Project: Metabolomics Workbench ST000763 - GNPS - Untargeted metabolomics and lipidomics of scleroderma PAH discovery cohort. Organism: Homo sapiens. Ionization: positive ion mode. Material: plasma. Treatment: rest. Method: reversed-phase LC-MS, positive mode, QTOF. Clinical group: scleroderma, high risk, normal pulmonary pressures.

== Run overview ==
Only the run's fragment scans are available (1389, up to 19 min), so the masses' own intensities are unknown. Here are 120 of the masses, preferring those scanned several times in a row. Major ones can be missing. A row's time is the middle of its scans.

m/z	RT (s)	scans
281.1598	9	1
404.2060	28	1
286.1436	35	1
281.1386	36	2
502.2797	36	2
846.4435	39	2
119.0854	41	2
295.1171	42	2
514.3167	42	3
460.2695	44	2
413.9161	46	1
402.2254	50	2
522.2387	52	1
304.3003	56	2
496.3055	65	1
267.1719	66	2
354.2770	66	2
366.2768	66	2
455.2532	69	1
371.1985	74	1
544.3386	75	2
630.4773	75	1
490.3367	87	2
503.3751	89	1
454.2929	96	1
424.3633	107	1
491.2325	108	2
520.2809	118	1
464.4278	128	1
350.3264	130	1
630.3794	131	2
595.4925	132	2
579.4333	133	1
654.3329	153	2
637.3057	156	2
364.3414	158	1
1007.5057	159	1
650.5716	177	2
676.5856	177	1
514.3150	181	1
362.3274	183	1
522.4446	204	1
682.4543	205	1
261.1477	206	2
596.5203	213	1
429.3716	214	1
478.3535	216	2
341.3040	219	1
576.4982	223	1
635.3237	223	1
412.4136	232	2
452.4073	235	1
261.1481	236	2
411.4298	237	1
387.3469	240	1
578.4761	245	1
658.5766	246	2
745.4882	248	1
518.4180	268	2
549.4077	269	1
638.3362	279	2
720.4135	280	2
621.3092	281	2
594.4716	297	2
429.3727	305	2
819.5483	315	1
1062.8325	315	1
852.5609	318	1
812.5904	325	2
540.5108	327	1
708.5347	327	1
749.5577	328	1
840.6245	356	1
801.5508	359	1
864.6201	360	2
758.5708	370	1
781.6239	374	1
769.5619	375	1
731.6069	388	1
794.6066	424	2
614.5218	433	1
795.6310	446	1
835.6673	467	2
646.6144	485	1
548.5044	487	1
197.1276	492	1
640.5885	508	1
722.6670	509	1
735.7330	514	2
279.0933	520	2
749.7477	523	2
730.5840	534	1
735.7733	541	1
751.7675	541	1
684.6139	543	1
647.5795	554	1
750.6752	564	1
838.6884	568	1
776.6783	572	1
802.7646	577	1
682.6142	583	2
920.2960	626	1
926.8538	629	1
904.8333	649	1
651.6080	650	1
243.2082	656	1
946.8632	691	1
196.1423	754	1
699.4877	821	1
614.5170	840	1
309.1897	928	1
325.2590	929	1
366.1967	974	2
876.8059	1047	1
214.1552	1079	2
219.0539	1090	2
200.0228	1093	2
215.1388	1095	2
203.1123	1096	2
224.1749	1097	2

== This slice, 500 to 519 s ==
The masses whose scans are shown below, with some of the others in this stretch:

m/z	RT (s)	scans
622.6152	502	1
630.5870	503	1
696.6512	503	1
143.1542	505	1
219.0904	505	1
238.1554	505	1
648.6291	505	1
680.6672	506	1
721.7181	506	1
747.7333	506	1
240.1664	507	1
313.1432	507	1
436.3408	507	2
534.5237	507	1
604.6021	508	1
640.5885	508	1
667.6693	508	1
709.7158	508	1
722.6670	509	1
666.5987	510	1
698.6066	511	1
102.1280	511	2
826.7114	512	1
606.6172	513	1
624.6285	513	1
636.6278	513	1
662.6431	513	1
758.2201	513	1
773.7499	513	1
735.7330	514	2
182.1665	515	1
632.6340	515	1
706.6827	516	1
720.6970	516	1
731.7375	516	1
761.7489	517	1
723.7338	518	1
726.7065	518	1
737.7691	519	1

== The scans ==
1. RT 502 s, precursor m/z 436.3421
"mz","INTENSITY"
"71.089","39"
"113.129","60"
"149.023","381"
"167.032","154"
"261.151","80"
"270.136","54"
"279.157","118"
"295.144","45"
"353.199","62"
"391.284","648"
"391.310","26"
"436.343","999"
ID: Likely formula C26H42O4 ([M+NH4]+, ion C26H46NO4+). Likely class: Benzene and substituted derivatives. A better scan would help confirm this.
Peak formulas, by exact mass:
  149.023 C8H5O3+
  391.284 C24H39O4+ (loss of C2H7N)
  436.343 precursor

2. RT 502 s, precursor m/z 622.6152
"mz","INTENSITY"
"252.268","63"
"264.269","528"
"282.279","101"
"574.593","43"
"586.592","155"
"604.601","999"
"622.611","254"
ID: Fragments are those of a ceramide. Mass fits Cer 18:1;O2/22:0, C40H79NO3, as [M+H]+. Double-bond positions are not determined.
Peak formulas, by exact mass:
  252.268 C17H34N+
  264.269 C18H34N+
  282.279 C18H36NO+
  574.593 C39H76NO+ (loss of CH4O2)
  586.592 C40H76NO+ (loss of 2 H2O)
  604.601 C40H78NO2+ (loss of H2O)
  622.611 precursor

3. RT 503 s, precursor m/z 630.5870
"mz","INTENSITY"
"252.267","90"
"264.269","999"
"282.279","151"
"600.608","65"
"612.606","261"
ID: Tentative composition C38H78NO5+. What was isolated is the M+2 isotope of that ion.

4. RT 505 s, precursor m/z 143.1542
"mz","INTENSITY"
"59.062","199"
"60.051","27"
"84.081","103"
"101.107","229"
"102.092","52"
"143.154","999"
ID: Likely formula C8H18N2 ([M+H]+, ion C8H19N2+). Likely class: Organonitrogen compounds.
Chance of each structure for C8H18N2 [M+H]+:
  0.06 N,N'-di(propan-2-yl)ethene-1,2-diamine, CC(C)NC=CNC(C)C
  0.06 N,N'-di(propan-2-yl)ethanimidamide, CC(=NC(C)C)NC(C)C
  0.88 something else
Peak formulas, by exact mass:
  84.081 C5H10N+ (loss of C3H9N)
  101.107 C5H13N2+ (loss of C3H6)
  143.154 precursor

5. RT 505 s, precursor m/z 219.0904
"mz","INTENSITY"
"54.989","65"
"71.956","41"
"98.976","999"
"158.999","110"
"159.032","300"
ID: Reads as metal adduct ion.

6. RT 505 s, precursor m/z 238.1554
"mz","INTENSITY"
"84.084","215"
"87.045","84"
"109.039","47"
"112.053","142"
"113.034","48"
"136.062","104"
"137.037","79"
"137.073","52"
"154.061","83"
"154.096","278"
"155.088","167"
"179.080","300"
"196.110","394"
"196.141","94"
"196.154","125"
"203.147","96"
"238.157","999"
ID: Tentative composition C12H20N3O2+. Another ion of the same compound would help confirm this.

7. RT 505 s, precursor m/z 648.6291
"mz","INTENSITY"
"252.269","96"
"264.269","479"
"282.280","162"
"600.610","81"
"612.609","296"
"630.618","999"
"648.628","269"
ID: Fragments are those of a ceramide. Mass fits Cer 18:1;O2/24:1, C42H81NO3, as [M+H]+. Double-bond positions are not determined.
Peak formulas, by exact mass:
  252.269 C17H34N+
  264.269 C18H34N+
  282.280 C18H36NO+
  600.610 C41H78NO+ (loss of CH4O2)
  612.609 C42H78NO+ (loss of 2 H2O)
  630.618 C42H80NO2+ (loss of H2O)
  648.628 precursor

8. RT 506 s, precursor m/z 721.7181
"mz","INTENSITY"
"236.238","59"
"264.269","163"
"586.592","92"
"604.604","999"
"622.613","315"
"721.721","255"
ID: Formula candidates: C46H93N2O3+, score 0.42.

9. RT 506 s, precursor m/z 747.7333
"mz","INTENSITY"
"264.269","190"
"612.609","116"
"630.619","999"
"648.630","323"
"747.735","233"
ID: A weak lead: Cer 48:3;O2, C48H91NO3, [M+NH4]+.
Peak formulas, by exact mass:
  264.269 C18H34N+
  630.619 C42H80NO2+
  648.630 C42H82NO3+ (loss of C6H13N)
  747.735 precursor

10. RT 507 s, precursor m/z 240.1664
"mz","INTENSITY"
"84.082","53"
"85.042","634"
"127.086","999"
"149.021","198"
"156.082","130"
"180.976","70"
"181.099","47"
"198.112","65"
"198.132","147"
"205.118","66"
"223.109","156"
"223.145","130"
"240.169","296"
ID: Unassigned.

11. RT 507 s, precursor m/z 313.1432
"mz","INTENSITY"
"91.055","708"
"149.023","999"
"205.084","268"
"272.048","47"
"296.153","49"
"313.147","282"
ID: Likely Benzyl butyl phthalate, CCCCOC(=O)c1ccccc1C(=O)OCc1ccccc1 or a close isomer (C19H20O4, [M+H]+). Likely class: Benzene and substituted derivatives.
Chance of each structure for C19H20O4 [M+H]+:
  0.45 Benzyl butyl phthalate, CCCCOC(=O)c1ccccc1C(=O)OCc1ccccc1
  0.55 something else
Peak formulas, by exact mass:
  91.055 C7H7+
  149.023 C8H5O3+
  313.147 precursor

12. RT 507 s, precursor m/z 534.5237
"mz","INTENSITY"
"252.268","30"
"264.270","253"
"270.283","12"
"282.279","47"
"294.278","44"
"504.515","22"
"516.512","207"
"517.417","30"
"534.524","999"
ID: Fragments are those of a ceramide. Mass fits Cer 18:1;O2/17:0, C35H69NO3, as [M+H-H2O]+.
Peak formulas, by exact mass:
  252.268 C17H34N+
  264.270 C18H34N+
  282.279 C18H36NO+
  294.278 C19H36NO+
  504.515 C34H66NO+ (loss of CH2O)
  516.512 C35H66NO+ (loss of H2O)
  534.524 precursor

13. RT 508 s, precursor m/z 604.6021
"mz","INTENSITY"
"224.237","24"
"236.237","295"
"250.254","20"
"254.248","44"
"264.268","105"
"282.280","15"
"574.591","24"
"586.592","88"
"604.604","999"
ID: The ion is C40H78NO2+. Likely class: Sphingolipids.
Peak formulas, by exact mass:
  224.237 C15H30N+
  236.237 C16H30N+
  250.254 C17H32N+
  254.248 C16H32NO+
  264.268 C18H34N+
  282.280 C18H36NO+
  574.591 C39H76NO+ (loss of CH2O)
  586.592 C40H76NO+ (loss of H2O)
  604.604 precursor

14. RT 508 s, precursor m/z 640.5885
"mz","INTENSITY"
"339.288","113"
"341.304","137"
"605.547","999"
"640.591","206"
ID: The ion is C39H78NO5+.

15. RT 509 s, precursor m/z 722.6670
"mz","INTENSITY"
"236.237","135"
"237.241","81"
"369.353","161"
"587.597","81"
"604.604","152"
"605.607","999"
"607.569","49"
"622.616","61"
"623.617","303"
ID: Tentative composition C45H88NO5+.
Peak formulas, by exact mass:
  236.237 C16H30N+
  369.353 C27H45+
  604.604 C40H78NO2+
  605.607 C44H77+
  607.569 C39H75O4+
  622.616 C40H80NO3+
  623.617 C44H79O+

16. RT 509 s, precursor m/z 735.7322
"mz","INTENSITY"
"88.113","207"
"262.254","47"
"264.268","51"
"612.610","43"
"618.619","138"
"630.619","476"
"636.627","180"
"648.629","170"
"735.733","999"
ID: By mass alone: 88.113 C5H14N+. Formula candidates: C47H95N2O3+, score 0.15.

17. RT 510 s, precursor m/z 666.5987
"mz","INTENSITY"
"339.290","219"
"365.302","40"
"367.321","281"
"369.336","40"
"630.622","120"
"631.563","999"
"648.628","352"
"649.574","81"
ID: Precursor loses H2O + NH3 to 631.563, HCl to 630.622.

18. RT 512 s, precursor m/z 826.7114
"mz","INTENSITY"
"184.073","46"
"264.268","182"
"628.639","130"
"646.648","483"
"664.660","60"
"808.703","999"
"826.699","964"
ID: Likely formula C49H95NO8 ([M+H]+, ion C49H96NO8+). Likely class: Sphingolipids.
Peak formulas, by exact mass:
  264.268 C18H34N+
  628.639 C43H82NO+
  646.648 C43H84NO2+
  664.660 C43H86NO3+
  808.703 C49H94NO7+ (loss of H2O)

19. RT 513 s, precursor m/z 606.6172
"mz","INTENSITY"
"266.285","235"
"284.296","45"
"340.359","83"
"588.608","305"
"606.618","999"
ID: The ion is C40H80NO2+. Likely class: Sphingolipids.
Chance of each structure for C40H79NO2 [M+H]+:
  0.43 N-[(E,2S,3R)-3-hydroxyoctadec-4-en-2-yl]docosanamide, CCCCCCCCCCCCCC=CC(O)C(C)NC(=O)CCCCCCCCCCCCCCCCCCCCC
  0.03 CCCCCCCCCCCCCC=CC(O)CCNC(=O)CCCCCCCCCCCCCCCCCCCCC (in silico)
  0.03 CCCCCCCCCCCCCC=CCC(CO)NC(=O)CCCCCCCCCCCCCCCCCCCCC (in silico)
  0.51 something else
Peak formulas, by exact mass:
  266.285 C18H36N+
  284.296 C18H38NO+
  340.359 C22H46NO+
  588.608 C40H78NO+ (loss of H2O)
  606.618 precursor

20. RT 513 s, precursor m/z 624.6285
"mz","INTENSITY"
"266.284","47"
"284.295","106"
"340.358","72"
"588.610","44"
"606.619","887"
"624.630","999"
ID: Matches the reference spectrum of Cer 40:0;O2: C40H81NO3, ion [M+H]+. Only the total of carbons and double bonds is known. Belongs to ceramide.
Peak formulas, by exact mass:
  266.284 C18H36N+
  284.295 C18H38NO+
  340.358 C22H46NO+
  588.610 C40H78NO+ (loss of 2 H2O)
  606.619 C40H80NO2+ (loss of H2O)
  624.630 precursor

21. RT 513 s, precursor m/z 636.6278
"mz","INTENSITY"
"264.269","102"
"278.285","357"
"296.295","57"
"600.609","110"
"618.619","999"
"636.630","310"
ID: The ion is C41H82NO3+. Likely class: Sphingolipids.
Peak formulas, by exact mass:
  264.269 C18H34N+
  278.285 C19H36N+
  296.295 C19H38NO+
  600.609 C41H78NO+ (loss of 2 H2O)
  618.619 C41H80NO2+ (loss of H2O)
  636.630 precursor

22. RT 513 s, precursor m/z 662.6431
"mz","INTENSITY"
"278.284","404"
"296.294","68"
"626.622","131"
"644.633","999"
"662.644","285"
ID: The ion is C43H84NO3+. Likely class: Sphingolipids.
Peak formulas, by exact mass:
  278.284 C19H36N+
  296.294 C19H38NO+
  626.622 C43H80NO+ (loss of 2 H2O)
  644.633 C43H82NO2+ (loss of H2O)
  662.644 precursor

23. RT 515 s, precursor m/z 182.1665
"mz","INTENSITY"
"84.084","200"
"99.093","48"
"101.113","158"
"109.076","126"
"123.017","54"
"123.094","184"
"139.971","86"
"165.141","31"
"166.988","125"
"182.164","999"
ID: Precursor loses NH3 to 165.141. By mass alone: 109.076 C6H9N2+.

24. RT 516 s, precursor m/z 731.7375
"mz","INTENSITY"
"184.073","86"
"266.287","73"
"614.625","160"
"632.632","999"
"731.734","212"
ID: Formula candidates: C48H95N2O2+, score 0.27.

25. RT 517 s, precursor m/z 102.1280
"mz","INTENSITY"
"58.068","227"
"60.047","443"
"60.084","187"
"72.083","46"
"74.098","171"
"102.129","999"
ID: Tentative composition C6H16N+.

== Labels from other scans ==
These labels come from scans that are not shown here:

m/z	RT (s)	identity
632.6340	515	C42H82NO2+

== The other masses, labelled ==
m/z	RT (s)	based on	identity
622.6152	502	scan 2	Cer 18:1;O2/22:0, C40H79NO3 [M+H]+
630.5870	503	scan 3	perhaps an isotope peak of C38H78NO5+
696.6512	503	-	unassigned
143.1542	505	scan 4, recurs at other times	probably C8H18N2 [M+H]+ (perhaps background, or a peak's tail)
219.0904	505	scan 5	probably a metal adduct ion
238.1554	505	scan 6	tentatively C12H20N3O2+
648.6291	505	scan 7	Cer 18:1;O2/24:1, C42H81NO3 [M+H]+
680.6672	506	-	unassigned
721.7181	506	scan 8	unassigned
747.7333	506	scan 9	tentatively Cer 48:3;O2, C48H91NO3 [M+NH4]+
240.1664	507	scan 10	unassigned
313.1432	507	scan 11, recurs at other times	likely Benzyl butyl phthalate or an isomer, C19H20O4 [M+H]+, usually a lab contaminant (perhaps background, or a peak's tail)
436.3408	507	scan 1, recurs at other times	probably C26H42O4 [M+NH4]+ (perhaps background, or a peak's tail)
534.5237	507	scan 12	Cer 18:1;O2/17:0, C35H69NO3 [M+H-H2O]+
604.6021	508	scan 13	C40H78NO2+
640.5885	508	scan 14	probably C39H78NO5+
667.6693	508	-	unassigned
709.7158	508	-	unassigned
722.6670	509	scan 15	tentatively C45H88NO5+
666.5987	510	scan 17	unassigned
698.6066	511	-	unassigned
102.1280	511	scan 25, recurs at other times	tentatively C6H16N+ (perhaps background, or a peak's tail)
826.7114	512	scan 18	probably C49H95NO8 [M+H]+
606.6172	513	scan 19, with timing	probably [M+H-H2O]+ of the molecule that gives 624.6285 (putatively Cer 40:0;O2)
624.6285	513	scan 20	putatively Cer 40:0;O2, C40H81NO3 [M+H]+
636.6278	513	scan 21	C41H82NO3+
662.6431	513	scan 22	C43H84NO3+
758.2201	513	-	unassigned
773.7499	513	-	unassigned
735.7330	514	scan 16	unassigned
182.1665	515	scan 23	unassigned
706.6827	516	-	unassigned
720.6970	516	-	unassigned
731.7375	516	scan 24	unassigned
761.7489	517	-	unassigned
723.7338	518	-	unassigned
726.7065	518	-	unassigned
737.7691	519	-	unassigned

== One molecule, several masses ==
- At 513 s, 2 masses probably come from one molecule, putatively Cer 40:0;O2 (C40H81NO3): 624.6285 [M+H]+ and 606.6172 [M+H-H2O]+.